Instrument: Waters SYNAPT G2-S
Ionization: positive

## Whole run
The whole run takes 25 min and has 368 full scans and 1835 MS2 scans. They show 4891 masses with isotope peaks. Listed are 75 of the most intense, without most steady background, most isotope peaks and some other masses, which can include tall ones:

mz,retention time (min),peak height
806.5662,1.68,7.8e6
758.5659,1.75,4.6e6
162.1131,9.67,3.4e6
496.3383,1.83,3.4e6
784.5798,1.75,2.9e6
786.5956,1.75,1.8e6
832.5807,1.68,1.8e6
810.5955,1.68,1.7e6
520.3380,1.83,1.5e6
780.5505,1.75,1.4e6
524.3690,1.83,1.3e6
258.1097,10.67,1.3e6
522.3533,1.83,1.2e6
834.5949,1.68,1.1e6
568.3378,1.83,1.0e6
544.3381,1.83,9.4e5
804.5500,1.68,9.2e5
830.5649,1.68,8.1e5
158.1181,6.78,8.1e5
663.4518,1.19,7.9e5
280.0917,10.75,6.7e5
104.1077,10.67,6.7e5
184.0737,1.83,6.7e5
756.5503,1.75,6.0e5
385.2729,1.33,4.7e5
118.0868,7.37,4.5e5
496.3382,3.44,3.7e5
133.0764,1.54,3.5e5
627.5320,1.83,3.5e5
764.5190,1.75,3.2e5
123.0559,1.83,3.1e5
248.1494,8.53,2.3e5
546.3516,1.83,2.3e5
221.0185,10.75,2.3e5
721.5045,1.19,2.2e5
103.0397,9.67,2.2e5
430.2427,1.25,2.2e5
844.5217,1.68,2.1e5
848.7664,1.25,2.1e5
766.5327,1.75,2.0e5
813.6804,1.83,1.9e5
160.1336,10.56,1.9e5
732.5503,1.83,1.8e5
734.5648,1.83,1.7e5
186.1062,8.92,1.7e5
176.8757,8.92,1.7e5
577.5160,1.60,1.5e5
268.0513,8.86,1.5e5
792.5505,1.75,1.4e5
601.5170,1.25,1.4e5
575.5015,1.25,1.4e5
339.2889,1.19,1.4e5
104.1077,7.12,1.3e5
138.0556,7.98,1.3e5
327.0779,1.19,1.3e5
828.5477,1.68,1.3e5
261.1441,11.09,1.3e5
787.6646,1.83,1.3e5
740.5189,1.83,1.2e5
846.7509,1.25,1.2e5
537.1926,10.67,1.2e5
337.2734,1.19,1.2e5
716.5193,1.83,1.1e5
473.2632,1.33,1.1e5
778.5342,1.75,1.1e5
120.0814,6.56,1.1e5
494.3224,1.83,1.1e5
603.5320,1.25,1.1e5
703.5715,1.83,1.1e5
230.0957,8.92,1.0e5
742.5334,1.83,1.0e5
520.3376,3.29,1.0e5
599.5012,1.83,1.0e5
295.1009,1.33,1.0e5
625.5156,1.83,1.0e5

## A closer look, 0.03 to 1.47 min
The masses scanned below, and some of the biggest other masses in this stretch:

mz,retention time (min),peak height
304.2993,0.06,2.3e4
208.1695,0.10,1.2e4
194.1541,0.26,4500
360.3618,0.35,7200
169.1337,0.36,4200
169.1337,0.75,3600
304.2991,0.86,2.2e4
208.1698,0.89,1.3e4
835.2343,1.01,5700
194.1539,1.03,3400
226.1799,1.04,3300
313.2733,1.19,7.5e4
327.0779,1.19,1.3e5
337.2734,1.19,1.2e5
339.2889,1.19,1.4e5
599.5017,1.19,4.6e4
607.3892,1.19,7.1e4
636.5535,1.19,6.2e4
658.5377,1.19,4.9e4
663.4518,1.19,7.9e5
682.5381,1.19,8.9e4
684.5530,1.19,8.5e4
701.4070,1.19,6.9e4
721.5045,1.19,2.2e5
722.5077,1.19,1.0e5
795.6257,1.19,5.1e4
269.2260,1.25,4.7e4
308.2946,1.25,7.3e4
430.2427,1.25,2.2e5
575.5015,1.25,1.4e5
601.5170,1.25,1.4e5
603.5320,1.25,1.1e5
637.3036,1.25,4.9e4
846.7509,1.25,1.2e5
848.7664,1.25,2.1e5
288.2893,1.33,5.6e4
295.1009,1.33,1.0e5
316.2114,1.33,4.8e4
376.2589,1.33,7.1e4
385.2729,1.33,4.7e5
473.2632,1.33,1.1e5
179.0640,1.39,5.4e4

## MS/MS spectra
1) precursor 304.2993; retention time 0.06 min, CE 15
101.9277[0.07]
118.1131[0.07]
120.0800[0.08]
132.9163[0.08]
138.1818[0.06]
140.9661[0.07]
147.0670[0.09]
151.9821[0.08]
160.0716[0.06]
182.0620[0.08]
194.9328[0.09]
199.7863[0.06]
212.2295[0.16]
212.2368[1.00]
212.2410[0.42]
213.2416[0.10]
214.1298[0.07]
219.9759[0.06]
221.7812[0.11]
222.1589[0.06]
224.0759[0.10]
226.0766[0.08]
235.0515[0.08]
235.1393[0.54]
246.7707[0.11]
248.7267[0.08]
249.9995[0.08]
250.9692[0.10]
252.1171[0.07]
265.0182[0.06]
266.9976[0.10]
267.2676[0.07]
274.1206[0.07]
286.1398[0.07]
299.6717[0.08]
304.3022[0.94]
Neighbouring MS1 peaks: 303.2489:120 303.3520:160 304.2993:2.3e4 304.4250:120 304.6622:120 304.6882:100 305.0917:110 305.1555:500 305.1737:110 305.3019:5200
Tentatively Benzododecinium, CCCCCCCCCCCC[N+](C)(C)Cc1ccccc1 or a related isomer (C21H38N, [M]+).

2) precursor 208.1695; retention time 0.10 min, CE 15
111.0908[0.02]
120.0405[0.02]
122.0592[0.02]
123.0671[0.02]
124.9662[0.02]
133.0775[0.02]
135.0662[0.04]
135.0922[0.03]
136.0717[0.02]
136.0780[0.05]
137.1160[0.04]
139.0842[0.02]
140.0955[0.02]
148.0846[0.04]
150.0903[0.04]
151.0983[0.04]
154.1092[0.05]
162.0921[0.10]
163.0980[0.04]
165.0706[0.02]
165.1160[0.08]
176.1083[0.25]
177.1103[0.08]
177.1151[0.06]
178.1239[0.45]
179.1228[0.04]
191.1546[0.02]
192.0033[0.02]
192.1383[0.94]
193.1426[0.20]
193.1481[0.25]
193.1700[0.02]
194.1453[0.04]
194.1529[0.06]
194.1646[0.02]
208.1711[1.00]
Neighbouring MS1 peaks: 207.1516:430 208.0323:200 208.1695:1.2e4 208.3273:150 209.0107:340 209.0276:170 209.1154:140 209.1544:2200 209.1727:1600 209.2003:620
Best ion formula, uncertain: C13H22NO+. Another ion of the same compound would help confirm this.
Fragment ions: m/z 208.1711 precursor; m/z 192.1383 C12H18NO+; m/z 178.1239 C11H16NO+

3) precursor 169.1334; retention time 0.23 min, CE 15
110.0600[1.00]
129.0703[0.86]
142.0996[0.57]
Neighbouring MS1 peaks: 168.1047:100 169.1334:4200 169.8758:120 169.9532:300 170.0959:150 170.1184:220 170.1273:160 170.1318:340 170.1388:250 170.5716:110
Best ion formula, uncertain: C9H17N2O+. This scan alone may not settle the call. Much of the strong signal is not assigned to this ion.

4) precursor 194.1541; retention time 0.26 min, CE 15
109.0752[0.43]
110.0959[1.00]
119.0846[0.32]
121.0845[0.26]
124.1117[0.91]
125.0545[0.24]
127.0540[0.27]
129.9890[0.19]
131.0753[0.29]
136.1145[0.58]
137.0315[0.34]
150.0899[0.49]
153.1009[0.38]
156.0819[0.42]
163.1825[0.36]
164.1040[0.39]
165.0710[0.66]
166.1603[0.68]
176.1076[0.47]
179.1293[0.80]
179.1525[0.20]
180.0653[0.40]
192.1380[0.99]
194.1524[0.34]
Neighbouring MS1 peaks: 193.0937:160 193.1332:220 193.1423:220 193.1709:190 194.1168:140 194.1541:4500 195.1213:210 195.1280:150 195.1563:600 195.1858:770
Best ion formula, uncertain: C12H20NO+.

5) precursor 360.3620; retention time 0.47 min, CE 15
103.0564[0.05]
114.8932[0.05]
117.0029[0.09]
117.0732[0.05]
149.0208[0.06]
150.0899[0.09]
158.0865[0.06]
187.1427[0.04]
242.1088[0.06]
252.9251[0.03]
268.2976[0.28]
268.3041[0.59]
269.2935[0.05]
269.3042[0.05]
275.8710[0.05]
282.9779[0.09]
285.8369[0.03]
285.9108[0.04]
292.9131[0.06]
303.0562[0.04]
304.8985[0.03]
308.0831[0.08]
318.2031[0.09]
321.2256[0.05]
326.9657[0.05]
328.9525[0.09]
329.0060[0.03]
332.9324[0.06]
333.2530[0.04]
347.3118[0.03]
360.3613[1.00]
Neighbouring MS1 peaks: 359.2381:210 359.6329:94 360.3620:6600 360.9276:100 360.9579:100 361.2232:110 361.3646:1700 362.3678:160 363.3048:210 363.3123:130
Best ion formula, uncertain: C25H46N+.

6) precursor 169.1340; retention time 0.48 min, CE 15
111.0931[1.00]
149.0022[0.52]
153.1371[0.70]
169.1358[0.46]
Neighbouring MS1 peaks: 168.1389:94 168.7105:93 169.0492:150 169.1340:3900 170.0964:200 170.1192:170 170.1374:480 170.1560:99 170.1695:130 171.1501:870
Best ion formula, uncertain: C9H17N2O+. This scan alone may not settle the call.

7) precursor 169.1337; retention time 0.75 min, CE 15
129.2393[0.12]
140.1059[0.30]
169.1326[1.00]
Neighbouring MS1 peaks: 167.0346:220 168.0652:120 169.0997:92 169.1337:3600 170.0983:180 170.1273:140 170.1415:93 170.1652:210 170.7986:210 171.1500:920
Best ion formula, uncertain: C9H17N2O+. This scan alone may not settle the call.

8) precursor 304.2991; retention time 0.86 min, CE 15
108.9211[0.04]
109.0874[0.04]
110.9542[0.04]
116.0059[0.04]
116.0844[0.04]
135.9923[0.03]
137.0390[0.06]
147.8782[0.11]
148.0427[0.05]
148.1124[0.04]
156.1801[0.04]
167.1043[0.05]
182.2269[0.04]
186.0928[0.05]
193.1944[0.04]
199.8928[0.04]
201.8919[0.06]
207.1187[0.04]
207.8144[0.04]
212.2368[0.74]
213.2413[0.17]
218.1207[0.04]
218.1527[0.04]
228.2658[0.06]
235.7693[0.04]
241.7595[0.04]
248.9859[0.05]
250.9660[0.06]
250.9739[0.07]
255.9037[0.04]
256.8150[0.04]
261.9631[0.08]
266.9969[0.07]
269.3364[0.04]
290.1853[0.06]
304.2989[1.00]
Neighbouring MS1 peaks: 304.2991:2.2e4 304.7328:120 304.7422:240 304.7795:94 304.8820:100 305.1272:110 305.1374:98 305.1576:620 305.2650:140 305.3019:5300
Tentatively Benzododecinium, CCCCCCCCCCCC[N+](C)(C)Cc1ccccc1 or a related isomer (C21H38N, [M]+). Class: Benzene and substituted derivatives.
Fragment ions: m/z 304.2989 precursor; m/z 212.2368 C14H30N+; m/z 193.1944 C14H25+; m/z 148.1124 C10H14N+

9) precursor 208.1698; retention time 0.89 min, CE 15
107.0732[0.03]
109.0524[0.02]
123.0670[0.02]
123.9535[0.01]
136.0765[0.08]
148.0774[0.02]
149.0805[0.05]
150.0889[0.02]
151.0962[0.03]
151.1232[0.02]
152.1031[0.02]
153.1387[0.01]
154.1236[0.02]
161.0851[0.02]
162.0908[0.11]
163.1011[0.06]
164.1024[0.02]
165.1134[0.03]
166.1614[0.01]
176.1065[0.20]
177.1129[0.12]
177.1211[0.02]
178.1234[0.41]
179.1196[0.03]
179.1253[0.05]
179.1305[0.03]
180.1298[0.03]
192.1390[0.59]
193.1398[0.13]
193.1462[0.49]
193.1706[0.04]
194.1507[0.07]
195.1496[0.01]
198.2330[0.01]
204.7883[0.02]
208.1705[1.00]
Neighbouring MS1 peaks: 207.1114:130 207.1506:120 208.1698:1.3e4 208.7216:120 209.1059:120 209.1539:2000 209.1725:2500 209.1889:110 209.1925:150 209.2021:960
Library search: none. Ranked ion formulas (unconfirmed): C13H22NO+, score 0.44. By mass alone: 136.0765 C8H10NO+.

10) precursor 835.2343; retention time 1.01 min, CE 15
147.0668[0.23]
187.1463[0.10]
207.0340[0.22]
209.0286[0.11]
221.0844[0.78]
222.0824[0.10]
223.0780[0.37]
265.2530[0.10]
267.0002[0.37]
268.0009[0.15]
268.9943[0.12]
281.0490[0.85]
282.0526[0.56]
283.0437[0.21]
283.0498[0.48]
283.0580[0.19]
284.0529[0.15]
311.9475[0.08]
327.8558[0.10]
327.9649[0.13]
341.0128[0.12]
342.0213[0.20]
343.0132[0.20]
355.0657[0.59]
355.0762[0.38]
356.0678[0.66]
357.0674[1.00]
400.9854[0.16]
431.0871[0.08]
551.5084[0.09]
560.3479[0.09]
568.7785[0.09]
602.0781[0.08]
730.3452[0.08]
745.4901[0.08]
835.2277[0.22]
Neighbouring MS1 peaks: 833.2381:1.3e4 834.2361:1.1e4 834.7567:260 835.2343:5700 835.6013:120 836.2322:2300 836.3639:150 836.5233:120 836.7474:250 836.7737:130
Likely siloxane background ion.

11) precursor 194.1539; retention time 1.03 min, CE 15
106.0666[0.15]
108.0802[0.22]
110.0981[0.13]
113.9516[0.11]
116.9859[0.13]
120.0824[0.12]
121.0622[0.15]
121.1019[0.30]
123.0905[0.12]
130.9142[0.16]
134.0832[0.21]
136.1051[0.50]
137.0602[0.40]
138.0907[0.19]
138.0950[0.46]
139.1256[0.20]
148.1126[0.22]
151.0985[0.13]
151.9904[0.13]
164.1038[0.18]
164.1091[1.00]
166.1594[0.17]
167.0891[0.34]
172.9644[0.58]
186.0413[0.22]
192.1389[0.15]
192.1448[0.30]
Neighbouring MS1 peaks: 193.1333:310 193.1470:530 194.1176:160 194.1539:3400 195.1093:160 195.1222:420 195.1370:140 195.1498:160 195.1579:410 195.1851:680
Best ion formula, uncertain: C12H20NO+. This scan alone may not settle the call. Much of the strong signal is not assigned to this ion.

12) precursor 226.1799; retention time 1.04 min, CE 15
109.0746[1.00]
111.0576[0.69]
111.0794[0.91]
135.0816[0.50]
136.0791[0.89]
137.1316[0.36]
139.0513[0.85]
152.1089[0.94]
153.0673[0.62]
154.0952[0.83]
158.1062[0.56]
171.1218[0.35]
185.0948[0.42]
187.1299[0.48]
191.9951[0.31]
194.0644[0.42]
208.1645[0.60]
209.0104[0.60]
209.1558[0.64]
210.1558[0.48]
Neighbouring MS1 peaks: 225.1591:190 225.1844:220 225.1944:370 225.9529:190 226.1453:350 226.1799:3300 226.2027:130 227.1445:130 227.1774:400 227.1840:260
Best ion formula, uncertain: C13H24NO2+. This scan alone may not settle the call. Much of the strong signal is not assigned to this ion.

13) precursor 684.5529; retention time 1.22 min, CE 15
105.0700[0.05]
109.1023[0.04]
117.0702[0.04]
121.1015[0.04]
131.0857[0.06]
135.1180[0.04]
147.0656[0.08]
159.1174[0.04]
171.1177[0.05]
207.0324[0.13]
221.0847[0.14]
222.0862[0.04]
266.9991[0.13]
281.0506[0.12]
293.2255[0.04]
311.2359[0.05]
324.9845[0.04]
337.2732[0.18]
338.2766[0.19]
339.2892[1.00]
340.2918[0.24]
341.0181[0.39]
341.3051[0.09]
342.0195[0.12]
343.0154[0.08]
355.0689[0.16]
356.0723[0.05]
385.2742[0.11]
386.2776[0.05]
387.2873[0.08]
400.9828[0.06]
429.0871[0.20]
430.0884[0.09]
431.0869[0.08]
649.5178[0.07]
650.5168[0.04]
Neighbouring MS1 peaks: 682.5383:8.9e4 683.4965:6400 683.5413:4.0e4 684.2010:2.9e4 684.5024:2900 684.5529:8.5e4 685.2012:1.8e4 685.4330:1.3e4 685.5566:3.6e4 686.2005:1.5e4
DG 40:7, C43H70O5, [M+NH4]+; diacylglycerol by its class-specific fragments.
Fragment ions: m/z 650.5168 C42H68NO4+; m/z 649.5178 C43H69O4+; m/z 387.2873 C25H39O3+; m/z 385.2742 C25H37O3+; m/z 341.3051 C21H41O3+; m/z 339.2892 C21H39O3+; m/z 337.2732 C21H37O3+; m/z 311.2359 C22H31O+; m/z 293.2255 C22H29+; m/z 221.0847 C15H11NO+•; m/z 171.1177 C13H15+; m/z 159.1174 C12H15+; m/z 147.0656 C6H11O4+; m/z 135.1180 C10H15+; m/z 131.0857 C10H11+; m/z 117.0702 C9H9+; m/z 105.0700 C8H9+

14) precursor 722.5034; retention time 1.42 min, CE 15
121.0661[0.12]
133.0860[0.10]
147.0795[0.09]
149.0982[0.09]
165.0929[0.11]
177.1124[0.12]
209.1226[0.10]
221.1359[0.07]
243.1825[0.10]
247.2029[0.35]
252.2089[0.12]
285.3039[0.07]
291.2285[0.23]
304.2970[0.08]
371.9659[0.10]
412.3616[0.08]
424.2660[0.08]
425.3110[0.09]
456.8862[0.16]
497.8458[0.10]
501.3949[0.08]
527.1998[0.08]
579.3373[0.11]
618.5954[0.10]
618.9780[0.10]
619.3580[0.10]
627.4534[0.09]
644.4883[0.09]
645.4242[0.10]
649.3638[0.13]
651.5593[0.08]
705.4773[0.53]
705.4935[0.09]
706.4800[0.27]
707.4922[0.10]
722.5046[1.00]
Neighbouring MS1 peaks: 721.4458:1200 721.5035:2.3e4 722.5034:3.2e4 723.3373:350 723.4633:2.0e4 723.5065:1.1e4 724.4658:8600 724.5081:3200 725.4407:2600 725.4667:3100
Best ion formula, uncertain: C37H72NO12+.

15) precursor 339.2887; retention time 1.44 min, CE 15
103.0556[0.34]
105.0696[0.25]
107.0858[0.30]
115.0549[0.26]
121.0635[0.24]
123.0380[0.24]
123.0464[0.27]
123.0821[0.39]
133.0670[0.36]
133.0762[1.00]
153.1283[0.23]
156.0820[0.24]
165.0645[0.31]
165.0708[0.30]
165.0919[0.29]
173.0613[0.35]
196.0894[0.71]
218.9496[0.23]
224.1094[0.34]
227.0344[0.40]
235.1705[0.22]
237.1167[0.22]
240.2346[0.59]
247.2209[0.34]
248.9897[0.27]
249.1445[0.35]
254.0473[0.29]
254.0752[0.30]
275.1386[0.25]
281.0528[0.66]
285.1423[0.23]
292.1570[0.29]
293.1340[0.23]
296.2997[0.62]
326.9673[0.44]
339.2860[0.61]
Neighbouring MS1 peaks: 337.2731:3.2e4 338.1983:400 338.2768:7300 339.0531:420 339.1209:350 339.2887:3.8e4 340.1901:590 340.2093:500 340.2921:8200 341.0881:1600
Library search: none. Formula: undetermined. By mass alone: 153.1283 C10H17O+, 133.0762 C8H9N2+, 115.0549 C9H7+, 107.0858 C8H11+, 105.0696 C8H9+.

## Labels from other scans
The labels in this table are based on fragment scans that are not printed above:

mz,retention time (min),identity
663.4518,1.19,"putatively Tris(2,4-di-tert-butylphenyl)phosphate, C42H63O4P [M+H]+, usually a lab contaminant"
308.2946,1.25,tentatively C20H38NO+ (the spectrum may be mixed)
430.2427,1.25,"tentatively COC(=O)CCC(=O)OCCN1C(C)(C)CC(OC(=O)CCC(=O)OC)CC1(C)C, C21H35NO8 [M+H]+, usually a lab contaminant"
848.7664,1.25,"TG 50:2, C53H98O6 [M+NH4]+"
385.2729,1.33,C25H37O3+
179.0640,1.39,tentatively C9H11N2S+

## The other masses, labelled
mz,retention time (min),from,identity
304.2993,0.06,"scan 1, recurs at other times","tentatively Benzododecinium or an isomer, C21H38N [M]+, usually a lab contaminant (perhaps background, or a peak's tail)"
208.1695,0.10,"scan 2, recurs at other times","tentatively C13H22NO+ (perhaps background, or a peak's tail)"
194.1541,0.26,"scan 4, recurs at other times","tentatively C12H20NO+ (perhaps background, or a peak's tail)"
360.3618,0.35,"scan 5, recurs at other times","tentatively C25H46N+ (perhaps background, or a peak's tail)"
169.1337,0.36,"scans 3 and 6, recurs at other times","tentatively C9H17N2O+ (the spectrum may be mixed) (perhaps background, or a peak's tail)"
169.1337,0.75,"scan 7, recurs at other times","tentatively C9H17N2O+ (perhaps background, or a peak's tail)"
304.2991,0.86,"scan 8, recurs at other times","tentatively Benzododecinium or an isomer, C21H38N [M]+, usually a lab contaminant (perhaps background, or a peak's tail)"
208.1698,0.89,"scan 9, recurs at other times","unknown (perhaps background, or a peak's tail)"
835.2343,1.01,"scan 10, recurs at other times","probably a siloxane background ion (perhaps background, or a peak's tail)"
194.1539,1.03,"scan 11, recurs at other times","tentatively C12H20NO+ (the spectrum may be mixed) (perhaps background, or a peak's tail)"
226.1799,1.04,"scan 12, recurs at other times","tentatively C13H24NO2+ (the spectrum may be mixed) (perhaps background, or a peak's tail)"
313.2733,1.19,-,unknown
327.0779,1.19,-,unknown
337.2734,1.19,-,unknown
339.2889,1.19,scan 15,unknown
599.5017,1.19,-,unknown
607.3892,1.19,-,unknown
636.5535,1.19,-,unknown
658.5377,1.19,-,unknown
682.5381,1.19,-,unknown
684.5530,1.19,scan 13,"DG 40:7, C43H70O5 [M+NH4]+"
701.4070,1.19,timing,"probably [M+K]+ of the molecule that gives 663.4518 (putatively Tris(2,4-di-tert-butylphenyl)phosphate), usually a lab contaminant"
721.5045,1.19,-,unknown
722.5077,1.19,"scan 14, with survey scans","probably an isotope peak of 721.5045, and not the ion that its scan alone suggests"
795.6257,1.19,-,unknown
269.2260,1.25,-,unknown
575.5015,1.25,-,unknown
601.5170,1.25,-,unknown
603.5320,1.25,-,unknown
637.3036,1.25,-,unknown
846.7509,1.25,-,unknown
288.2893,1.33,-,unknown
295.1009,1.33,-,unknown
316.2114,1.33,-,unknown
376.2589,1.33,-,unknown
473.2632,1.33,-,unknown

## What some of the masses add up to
- At 1.19 min, 2 masses probably come from one molecule, putatively Tris(2,4-di-tert-butylphenyl)phosphate (C42H63O4P), usually a lab contaminant: 663.4518 [M+H]+ and 701.4070 [M+K]+.